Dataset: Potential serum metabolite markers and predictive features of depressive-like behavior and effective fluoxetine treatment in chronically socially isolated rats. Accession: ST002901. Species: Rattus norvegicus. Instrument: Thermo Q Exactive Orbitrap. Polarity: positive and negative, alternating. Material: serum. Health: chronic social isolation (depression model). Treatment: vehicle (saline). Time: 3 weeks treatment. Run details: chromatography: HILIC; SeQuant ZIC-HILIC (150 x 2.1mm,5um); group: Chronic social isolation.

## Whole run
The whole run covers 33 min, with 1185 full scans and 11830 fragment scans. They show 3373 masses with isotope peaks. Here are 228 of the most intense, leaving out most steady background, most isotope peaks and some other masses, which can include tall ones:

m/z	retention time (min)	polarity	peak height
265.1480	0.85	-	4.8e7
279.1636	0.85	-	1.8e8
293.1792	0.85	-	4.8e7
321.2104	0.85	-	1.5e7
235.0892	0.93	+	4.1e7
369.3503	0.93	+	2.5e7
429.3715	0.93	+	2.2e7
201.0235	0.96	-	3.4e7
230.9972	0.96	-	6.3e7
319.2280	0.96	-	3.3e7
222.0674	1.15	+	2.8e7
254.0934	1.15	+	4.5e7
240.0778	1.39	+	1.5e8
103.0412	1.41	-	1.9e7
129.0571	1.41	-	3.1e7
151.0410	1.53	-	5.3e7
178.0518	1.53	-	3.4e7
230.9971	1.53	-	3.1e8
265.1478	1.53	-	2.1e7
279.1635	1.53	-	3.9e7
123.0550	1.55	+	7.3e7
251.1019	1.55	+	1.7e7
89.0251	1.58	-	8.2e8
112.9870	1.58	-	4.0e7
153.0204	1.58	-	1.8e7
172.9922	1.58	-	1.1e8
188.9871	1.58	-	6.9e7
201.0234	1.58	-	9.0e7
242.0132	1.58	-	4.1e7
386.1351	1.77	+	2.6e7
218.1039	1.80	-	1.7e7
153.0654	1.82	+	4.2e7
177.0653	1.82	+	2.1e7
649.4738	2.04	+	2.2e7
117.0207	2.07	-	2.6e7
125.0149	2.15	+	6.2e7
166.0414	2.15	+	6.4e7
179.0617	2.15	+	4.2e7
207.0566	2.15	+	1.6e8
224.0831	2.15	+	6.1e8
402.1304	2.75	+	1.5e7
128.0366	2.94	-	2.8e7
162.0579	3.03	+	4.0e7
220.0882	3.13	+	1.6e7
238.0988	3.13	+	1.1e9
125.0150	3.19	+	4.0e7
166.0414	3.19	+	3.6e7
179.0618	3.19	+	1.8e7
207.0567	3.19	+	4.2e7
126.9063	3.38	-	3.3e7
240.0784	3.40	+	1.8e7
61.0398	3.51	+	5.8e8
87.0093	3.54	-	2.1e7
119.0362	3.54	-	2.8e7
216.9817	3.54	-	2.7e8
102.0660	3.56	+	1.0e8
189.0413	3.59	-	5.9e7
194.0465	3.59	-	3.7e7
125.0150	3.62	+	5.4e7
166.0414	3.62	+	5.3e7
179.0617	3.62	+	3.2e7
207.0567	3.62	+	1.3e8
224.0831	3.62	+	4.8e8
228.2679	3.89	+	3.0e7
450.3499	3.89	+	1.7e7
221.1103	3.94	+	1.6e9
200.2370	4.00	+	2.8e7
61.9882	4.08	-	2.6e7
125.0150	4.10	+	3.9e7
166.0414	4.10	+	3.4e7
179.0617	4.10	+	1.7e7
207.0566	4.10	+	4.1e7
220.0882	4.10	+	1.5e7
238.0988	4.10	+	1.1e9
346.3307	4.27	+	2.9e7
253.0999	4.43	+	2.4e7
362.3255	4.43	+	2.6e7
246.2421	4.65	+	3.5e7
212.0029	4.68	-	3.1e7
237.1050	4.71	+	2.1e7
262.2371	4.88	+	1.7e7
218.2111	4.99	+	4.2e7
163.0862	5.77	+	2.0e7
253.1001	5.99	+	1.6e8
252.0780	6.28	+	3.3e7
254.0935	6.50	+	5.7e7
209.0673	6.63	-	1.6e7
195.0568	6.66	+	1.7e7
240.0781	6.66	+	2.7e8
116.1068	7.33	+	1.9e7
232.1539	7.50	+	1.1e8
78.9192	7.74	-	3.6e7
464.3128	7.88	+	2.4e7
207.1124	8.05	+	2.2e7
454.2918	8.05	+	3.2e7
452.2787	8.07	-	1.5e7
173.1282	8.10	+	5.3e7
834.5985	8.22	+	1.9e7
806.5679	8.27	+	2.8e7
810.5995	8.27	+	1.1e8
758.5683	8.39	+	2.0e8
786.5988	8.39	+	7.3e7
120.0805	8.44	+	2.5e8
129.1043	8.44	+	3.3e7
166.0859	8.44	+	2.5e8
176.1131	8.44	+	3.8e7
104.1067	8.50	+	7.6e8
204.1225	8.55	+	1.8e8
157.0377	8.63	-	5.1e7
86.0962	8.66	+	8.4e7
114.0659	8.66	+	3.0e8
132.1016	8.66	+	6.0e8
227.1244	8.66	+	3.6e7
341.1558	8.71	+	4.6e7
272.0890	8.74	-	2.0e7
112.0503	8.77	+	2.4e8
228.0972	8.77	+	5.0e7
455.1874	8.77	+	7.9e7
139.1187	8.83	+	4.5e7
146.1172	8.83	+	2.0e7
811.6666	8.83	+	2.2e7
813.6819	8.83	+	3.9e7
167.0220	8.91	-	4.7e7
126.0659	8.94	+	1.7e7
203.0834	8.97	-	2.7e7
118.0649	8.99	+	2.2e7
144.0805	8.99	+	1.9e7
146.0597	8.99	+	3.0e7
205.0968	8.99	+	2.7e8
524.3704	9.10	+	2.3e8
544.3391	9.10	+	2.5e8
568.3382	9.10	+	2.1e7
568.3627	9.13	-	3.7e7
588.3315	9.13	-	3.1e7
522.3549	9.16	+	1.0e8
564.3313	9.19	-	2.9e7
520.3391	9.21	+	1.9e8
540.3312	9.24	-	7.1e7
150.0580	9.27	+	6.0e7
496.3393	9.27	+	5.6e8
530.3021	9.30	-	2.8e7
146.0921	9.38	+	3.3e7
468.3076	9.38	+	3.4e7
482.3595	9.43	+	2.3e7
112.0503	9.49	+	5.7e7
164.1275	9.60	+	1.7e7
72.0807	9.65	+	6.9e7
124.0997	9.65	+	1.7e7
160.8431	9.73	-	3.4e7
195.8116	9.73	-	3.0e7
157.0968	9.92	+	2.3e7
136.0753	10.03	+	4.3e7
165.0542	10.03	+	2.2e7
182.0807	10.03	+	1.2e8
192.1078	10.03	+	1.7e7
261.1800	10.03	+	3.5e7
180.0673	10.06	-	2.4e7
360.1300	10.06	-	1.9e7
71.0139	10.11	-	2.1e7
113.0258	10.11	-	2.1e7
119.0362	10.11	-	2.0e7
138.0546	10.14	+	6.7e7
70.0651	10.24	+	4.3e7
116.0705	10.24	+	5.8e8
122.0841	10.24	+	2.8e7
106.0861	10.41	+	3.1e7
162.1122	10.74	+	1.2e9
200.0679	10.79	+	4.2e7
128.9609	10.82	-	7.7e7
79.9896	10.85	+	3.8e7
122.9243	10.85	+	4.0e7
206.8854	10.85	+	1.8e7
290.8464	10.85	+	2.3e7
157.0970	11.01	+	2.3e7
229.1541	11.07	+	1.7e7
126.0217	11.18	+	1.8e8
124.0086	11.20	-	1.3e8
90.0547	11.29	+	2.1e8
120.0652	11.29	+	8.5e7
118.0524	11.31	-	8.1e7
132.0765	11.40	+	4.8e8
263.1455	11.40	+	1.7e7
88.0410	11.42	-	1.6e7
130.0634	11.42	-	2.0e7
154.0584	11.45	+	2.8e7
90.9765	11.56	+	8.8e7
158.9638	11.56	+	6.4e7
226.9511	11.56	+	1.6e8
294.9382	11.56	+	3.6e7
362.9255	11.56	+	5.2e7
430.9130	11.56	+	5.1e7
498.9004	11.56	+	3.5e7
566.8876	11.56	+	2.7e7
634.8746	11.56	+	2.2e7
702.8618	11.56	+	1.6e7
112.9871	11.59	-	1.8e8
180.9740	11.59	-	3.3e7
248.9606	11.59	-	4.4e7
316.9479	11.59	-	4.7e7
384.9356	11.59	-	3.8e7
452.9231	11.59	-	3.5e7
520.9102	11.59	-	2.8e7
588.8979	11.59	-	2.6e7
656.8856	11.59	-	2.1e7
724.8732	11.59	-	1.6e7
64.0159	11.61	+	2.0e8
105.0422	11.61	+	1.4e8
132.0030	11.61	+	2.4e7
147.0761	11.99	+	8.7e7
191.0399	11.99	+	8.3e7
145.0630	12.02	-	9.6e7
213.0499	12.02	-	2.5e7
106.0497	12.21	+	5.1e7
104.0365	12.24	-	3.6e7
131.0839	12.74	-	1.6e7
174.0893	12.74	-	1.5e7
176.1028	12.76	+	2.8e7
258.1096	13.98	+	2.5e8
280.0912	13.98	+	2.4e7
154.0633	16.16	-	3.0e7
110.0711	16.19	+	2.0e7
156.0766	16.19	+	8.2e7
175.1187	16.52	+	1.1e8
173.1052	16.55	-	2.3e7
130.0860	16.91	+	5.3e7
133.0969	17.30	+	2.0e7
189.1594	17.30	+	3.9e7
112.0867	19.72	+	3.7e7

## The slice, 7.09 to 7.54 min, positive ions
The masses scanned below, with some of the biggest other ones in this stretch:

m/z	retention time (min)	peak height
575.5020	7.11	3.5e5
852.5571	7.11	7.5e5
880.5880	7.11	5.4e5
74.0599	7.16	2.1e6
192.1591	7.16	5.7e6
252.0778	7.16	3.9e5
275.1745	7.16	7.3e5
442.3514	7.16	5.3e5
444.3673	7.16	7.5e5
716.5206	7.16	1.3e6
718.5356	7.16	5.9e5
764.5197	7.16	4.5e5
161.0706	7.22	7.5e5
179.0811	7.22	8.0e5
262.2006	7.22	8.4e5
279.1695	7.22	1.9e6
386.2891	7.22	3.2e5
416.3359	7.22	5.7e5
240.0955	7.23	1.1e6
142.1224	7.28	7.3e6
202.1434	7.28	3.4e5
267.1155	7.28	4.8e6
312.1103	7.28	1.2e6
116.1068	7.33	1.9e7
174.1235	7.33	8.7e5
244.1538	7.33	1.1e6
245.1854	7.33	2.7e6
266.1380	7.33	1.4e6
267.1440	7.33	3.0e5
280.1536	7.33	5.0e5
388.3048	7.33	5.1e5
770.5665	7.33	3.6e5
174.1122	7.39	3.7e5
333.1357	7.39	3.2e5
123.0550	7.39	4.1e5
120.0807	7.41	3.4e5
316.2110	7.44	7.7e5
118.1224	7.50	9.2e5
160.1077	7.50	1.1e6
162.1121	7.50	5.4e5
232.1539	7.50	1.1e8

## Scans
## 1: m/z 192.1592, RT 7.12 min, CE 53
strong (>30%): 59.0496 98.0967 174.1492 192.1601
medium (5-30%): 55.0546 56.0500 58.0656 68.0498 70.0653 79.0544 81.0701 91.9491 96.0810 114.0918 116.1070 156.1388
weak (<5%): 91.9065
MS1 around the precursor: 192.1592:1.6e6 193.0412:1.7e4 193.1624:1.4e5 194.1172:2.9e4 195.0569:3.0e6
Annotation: Level 2: Triisopropanolamine | C9H21NO3 | [M+H]+ | CC(O)CN(CC(C)O)CC(C)O.
Annotated peaks: 55.0546 C4H7+ | 56.0500 C3H6N+ | 58.0656 C3H8N+ | 59.0496 C3H7O+ | 68.0498 C4H6N+ | 70.0653 C4H8N+ | 79.0544 C6H7+ | 81.0701 C6H9+ | 96.0810 C6H10N+ | 98.0967 C6H12N+ | 114.0918 C6H12NO+ | 116.1070 C6H14NO+ (loss of C3H8O2) | 156.1388 C9H18NO+ (loss of 2 H2O) | 174.1492 C9H20NO2+ (loss of H2O) | 192.1601 precursor

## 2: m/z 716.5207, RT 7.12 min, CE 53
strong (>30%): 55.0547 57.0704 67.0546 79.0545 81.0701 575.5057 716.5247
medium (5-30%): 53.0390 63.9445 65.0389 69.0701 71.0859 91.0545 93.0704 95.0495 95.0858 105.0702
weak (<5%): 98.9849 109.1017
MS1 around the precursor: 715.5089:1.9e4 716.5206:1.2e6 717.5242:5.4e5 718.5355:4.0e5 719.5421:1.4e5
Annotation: Level 3: PE 34:2 | C39H74NO8P | [M+H]+. Sum composition; the individual chains are not resolved.
Annotated peaks: 53.0390 C4H5+ | 55.0547 C4H7+ | 57.0704 C4H9+ | 65.0389 C5H5+ | 67.0546 C5H7+ | 69.0701 C5H9+ | 71.0859 C5H11+ | 79.0545 C6H7+ | 81.0701 C6H9+ | 91.0545 C7H7+ | 93.0704 C7H9+ | 95.0495 C6H7O+ | 95.0858 C7H11+ | 98.9849 H4O4P+ | 105.0702 C8H9+ | 109.1017 C8H13+ | 575.5057 C37H67O4+ | 716.5247 precursor

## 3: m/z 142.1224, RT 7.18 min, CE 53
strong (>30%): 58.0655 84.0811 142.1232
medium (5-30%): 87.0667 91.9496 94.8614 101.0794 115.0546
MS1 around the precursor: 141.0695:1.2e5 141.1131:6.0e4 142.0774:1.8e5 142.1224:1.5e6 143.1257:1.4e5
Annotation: Ion formula C8H16NO+; adduct and structure open.
Annotated peaks: 58.0655 C3H8N+ (loss of C5H8O) | 84.0811 C5H10N+ (loss of C3H6O) | 142.1232 precursor

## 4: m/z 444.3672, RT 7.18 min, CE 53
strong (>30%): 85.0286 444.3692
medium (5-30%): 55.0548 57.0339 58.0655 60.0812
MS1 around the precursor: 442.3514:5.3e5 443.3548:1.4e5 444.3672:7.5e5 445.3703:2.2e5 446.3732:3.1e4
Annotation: Lipid: CAR 18:0;O (C25H49NO5, [M+H]+). The places of the oxygens and of any double bond are not determined.
Annotated peaks: 55.0548 C4H7+ | 57.0339 C3H5O+ | 58.0655 C3H8N+ | 60.0812 C3H10N+ | 85.0286 C4H5O2+ | 444.3692 precursor

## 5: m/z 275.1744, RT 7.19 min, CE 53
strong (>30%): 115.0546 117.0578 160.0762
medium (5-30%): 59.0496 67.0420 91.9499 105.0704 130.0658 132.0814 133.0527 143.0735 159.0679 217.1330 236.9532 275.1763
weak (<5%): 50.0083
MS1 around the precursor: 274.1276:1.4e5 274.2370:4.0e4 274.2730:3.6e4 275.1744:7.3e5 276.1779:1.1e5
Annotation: Ion formula C16H23N2O2+; adduct and structure open. Class: Indoles and derivatives.
Annotated peaks: 59.0496 C3H7O+ | 105.0704 C8H9+ | 115.0546 C9H7+ | 117.0578 C8H7N+• | 130.0658 C9H8N+ | 132.0814 C9H10N+ | 160.0762 C10H10NO+ | 275.1763 precursor

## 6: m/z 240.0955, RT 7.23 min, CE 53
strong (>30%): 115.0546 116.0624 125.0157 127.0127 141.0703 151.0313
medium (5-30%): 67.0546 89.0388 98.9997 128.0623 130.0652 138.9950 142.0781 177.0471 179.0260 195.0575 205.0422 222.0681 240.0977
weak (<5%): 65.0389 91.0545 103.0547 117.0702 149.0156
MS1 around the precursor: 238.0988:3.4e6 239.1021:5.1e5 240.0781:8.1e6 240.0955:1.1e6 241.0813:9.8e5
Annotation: [M+H]+ of C13H16ClNO, probably Ketamine, CNC1(c2ccccc2Cl)CCCCC1=O. Class: Benzene and substituted derivatives. The selected precursor is its M+2 isotope peak. The spectrum may be mixed.

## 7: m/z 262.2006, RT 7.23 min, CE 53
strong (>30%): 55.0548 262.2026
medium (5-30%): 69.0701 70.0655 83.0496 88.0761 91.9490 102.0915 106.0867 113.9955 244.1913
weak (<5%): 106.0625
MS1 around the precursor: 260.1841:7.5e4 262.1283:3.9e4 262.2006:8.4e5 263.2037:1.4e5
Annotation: C13H28NO4+; most likely C13H27NO4 as [M+H]+. No structure assigned. Class: Fatty Acyls.
Annotated peaks: 55.0548 C4H7+ | 69.0701 C5H9+ | 70.0655 C4H8N+ | 83.0496 C5H7O+ | 88.0761 C4H10NO+ | 102.0915 C5H12NO+ | 106.0867 C4H12NO2+ | 244.1913 C13H26NO3+ (loss of H2O) | 262.2026 precursor
Candidates for C13H27NO4 [M+H]+, with the chance of each: O=C(O)CCCCCCCCN(CCO)CCO (in silico), p=15% | other, p=85%

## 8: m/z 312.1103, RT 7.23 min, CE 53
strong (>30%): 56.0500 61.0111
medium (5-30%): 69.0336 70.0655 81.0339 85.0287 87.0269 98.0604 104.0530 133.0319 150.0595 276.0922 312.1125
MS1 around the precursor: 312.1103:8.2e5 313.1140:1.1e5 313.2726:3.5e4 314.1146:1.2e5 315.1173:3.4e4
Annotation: Ion formula C11H22NO7S+; adduct and structure open.
Annotated peaks: 56.0500 C3H6N+ | 61.0111 C2H5S+ | 69.0336 C4H5O+ | 70.0655 C4H8N+ | 81.0339 C5H5O+ | 85.0287 C4H5O2+ | 87.0269 C4H7S+ | 98.0604 C5H8NO+ | 104.0530 C4H10NS+ | 133.0319 C5H9O2S+ | 150.0595 C5H12NO2S+ | 312.1125 precursor

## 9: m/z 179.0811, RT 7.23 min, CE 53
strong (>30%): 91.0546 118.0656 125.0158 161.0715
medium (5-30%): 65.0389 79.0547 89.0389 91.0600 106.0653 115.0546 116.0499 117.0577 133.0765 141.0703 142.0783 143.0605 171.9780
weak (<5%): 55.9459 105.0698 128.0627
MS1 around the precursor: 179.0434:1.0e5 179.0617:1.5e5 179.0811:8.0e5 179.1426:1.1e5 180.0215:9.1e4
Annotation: Ion formula C9H11N2O2+; adduct and structure open.
Annotated peaks: 65.0389 C5H5+ | 79.0547 C6H7+ | 89.0389 C7H5+ (loss of C2H6N2O2) | 91.0546 C7H7+ (loss of C2H4N2O2) | 105.0698 C8H9+ (loss of CH2N2O2) | 106.0653 C7H8N+ (loss of C2H3NO2) | 116.0499 C8H6N+ (loss of CH5NO2) | 117.0577 C8H7N+• | 118.0656 C8H8N+ (loss of CH3NO2) | 133.0765 C8H9N2+ (loss of CH2O2) | 143.0605 C9H7N2+ (loss of 2 H2O) | 161.0715 C9H9N2O+ (loss of H2O)

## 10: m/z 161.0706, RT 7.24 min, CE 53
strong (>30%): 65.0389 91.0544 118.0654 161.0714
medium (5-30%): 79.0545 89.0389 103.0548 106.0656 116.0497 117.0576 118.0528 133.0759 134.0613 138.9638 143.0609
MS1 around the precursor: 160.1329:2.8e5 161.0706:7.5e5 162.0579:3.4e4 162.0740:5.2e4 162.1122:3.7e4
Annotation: Ion formula C9H9N2O+; adduct and structure open.
Annotated peaks: 65.0389 C5H5+ (loss of C4H4N2O) | 79.0545 C6H7+ (loss of C3H2N2O) | 89.0389 C7H5+ (loss of C2H4N2O) | 91.0544 C7H7+ (loss of C2H2N2O) | 103.0548 C8H7+ (loss of CH2N2O) | 106.0656 C7H8N+ (loss of C2HNO) | 116.0497 C8H6N+ (loss of CH3NO) | 117.0576 C8H7N+• | 118.0528 C7H6N2+• | 118.0654 C8H8N+ (loss of HNCO) | 133.0759 C8H9N2+ (loss of CO) | 134.0613 C8H8NO+ (loss of HCN) | 143.0609 C9H7N2+ (loss of H2O) | 161.0714 precursor

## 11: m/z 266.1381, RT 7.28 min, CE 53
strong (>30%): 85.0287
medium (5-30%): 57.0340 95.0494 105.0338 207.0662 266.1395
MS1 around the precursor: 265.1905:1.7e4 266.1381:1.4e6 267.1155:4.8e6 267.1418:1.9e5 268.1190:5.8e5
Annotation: Ion formula C14H20NO4+; adduct and structure open.
Annotated peaks: 57.0340 C3H5O+ | 85.0287 C4H5O2+ | 95.0494 C6H7O+ | 105.0338 C7H5O+ | 207.0662 C11H11O4+ (loss of C3H9N) | 266.1395 precursor

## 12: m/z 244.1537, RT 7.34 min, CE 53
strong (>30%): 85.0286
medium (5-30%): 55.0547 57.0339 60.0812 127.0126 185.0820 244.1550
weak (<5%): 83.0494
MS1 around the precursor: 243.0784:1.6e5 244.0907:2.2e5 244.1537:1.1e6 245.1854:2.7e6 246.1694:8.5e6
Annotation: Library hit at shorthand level: CAR 5:1 | C12H22NO4 | [M]+. Class: acylcarnitine.
Annotated peaks: 55.0547 C4H7+ | 57.0339 C3H5O+ | 60.0812 C3H10N+ | 83.0494 C5H7O+ | 85.0286 C4H5O2+ | 244.1550 precursor

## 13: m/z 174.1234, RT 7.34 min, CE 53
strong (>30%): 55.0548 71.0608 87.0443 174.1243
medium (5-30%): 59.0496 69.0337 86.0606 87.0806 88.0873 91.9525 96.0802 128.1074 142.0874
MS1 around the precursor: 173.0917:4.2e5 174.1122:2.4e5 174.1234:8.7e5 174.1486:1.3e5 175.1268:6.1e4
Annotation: Ion formula C7H16N3O2+; adduct and structure open.
Annotated peaks: 55.0548 C4H7+ | 59.0496 C3H7O+ | 69.0337 C4H5O+ | 71.0608 C3H7N2+ | 86.0606 C4H8NO+ (loss of C3H8N2O) | 87.0443 C4H7O2+ (loss of C3H9N3) | 87.0806 C5H11O+ (loss of C2H5N3O) | 88.0873 C3H10N3+ (loss of C4H6O2) | 96.0802 C6H10N+ (loss of CH6N2O2) | 174.1243 precursor

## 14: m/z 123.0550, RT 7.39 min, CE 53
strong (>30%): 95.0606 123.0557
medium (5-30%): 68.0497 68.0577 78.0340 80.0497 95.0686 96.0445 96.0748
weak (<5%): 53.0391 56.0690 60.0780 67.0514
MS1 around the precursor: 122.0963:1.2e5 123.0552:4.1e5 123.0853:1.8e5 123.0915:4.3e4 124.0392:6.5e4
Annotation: C6H7N2O+; most likely C6H6N2O as [M+H]+. No structure assigned.
Annotated peaks: 53.0391 C4H5+ (loss of C2H2N2O) | 68.0497 C4H6N+ (loss of C2HNO) | 78.0340 C5H4N+ (loss of CH3NO) | 80.0497 C5H6N+ (loss of HNCO) | 95.0606 C5H7N2+ (loss of CO) | 96.0445 C5H6NO+ (loss of HCN) | 123.0557 precursor
Candidates for C6H6N2O [M+H]+, with the chance of each: Nicotinamide, NC(=O)c1cccnc1, p=7% | 2-amino-4-iminocyclohexa-2,5-dien-1-one, N=C1C=CC(=O)C(N)=C1, p=6% | Isonicotinamide, NC(=O)c1ccncc1, p=6% | 4,5-dihydro-1H-pyrrolo[3,4-b]pyrrol-6-one, O=C1NCc2cc[nH]c21, p=3% | other, p=78%

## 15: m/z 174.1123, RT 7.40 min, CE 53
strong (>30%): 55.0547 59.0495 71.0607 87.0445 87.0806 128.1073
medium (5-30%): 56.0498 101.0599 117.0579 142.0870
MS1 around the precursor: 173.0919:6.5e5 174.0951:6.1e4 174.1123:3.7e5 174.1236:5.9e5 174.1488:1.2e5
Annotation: Ion formula C8H16NO3+; adduct and structure open.
Annotated peaks: 55.0547 C4H7+ | 56.0498 C3H6N+ | 59.0495 C3H7O+ | 87.0445 C4H7O2+ (loss of C4H9NO) | 87.0806 C5H11O+ (loss of C3H5NO2) | 101.0599 C5H9O2+ (loss of C3H7NO) | 128.1073 C7H14NO+ (loss of CH2O2) | 142.0870 C7H12NO2+ (loss of CH4O)

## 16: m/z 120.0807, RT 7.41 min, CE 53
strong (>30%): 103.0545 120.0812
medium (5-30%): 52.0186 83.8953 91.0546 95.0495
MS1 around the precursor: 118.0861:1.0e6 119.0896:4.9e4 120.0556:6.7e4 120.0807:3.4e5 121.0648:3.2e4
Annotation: Ion formula C8H10N+; adduct and structure open.
Annotated peaks: 52.0186 C3H2N+ (loss of C5H8) | 91.0546 C7H7+ (loss of CH3N) | 103.0545 C8H7+ (loss of NH3) | 120.0812 precursor

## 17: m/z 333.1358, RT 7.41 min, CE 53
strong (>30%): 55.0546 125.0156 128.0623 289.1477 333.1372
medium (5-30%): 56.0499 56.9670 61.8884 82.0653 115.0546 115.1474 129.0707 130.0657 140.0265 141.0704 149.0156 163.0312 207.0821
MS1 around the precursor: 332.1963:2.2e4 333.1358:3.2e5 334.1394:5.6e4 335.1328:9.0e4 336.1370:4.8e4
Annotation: Tentative composition C18H22ClN2O2+.
Annotated peaks: 55.0546 C4H7+ | 56.0499 C3H6N+ | 82.0653 C5H8N+ | 115.0546 C9H7+ | 125.0156 C7H6Cl+ | 128.0623 C10H8+• | 129.0707 C10H9+ | 130.0657 C9H8N+ | 140.0265 C7H7ClN+ | 141.0704 C11H9+ | 149.0156 C9H6Cl+ | 163.0312 C10H8Cl+ | 207.0821 C15H11O+ | 289.1477 C17H22ClN2+ (loss of CO2) | 333.1372 precursor

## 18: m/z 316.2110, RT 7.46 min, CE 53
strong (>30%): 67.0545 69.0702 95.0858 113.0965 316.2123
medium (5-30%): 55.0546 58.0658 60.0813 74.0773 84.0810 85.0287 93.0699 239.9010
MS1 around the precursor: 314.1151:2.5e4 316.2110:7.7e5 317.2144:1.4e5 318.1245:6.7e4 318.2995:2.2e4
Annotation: Ion formula C16H30NO5+; adduct and structure open.
Annotated peaks: 55.0546 C4H7+ | 58.0658 C3H8N+ | 60.0813 C3H10N+ | 67.0545 C5H7+ | 69.0702 C5H9+ | 84.0810 C5H10N+ | 85.0287 C4H5O2+ | 93.0699 C7H9+ | 95.0858 C7H11+ | 113.0965 C7H13O+ | 316.2123 precursor

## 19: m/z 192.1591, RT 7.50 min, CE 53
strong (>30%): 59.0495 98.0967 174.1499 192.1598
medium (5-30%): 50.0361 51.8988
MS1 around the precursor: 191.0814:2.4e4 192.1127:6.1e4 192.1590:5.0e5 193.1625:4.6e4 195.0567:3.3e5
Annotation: Ion formula C9H22NO3+; adduct and structure open.
Annotated peaks: 59.0495 C3H7O+ | 98.0967 C6H12N+ | 174.1499 C9H20NO2+ (loss of H2O) | 192.1598 precursor
Candidates for C9H21NO3 [M+H]+, with the chance of each: Triisopropanolamine, CC(O)CN(CC(C)O)CC(C)O, p=21% | other, p=79%

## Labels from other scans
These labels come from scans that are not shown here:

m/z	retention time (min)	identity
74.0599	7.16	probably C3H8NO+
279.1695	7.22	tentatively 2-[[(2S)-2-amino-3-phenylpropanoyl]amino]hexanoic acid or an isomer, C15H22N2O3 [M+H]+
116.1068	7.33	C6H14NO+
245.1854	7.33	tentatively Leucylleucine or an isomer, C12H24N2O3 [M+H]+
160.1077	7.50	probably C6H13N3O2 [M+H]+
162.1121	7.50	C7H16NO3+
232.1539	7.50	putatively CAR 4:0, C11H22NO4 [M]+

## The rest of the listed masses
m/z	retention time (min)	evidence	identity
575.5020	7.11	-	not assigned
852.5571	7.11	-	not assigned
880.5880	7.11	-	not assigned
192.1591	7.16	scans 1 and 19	putatively Triisopropanolamine, C9H21NO3 [M+H]+, usually a lab contaminant
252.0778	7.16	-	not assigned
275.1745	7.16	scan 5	C16H23N2O2+
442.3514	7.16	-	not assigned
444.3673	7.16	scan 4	CAR 18:0;O, C25H49NO5 [M+H]+
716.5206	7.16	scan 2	PE 34:2, C39H74NO8P [M+H]+
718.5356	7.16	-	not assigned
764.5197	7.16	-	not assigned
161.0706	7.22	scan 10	C9H9N2O+
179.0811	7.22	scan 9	C9H11N2O2+
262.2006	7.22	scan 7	probably C13H27NO4 [M+H]+
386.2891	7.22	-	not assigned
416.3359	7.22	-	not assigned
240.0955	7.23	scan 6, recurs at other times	perhaps an isotope peak of C13H17ClNO+ (perhaps background, or a peak's tail)
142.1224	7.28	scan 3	C8H16NO+
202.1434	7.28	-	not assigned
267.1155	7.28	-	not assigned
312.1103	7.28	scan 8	C11H22NO7S+
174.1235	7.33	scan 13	C7H16N3O2+
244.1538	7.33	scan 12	putatively CAR 5:1, C12H22NO4 [M]+
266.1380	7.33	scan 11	C14H20NO4+
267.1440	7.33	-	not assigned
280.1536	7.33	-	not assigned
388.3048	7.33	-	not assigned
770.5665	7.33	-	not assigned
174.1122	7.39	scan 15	C8H16NO3+
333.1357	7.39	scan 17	tentatively C18H22ClN2O2+
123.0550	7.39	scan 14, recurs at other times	probably C6H6N2O [M+H]+ (perhaps background, or a peak's tail)
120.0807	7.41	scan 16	C8H10N+
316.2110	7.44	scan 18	C16H30NO5+
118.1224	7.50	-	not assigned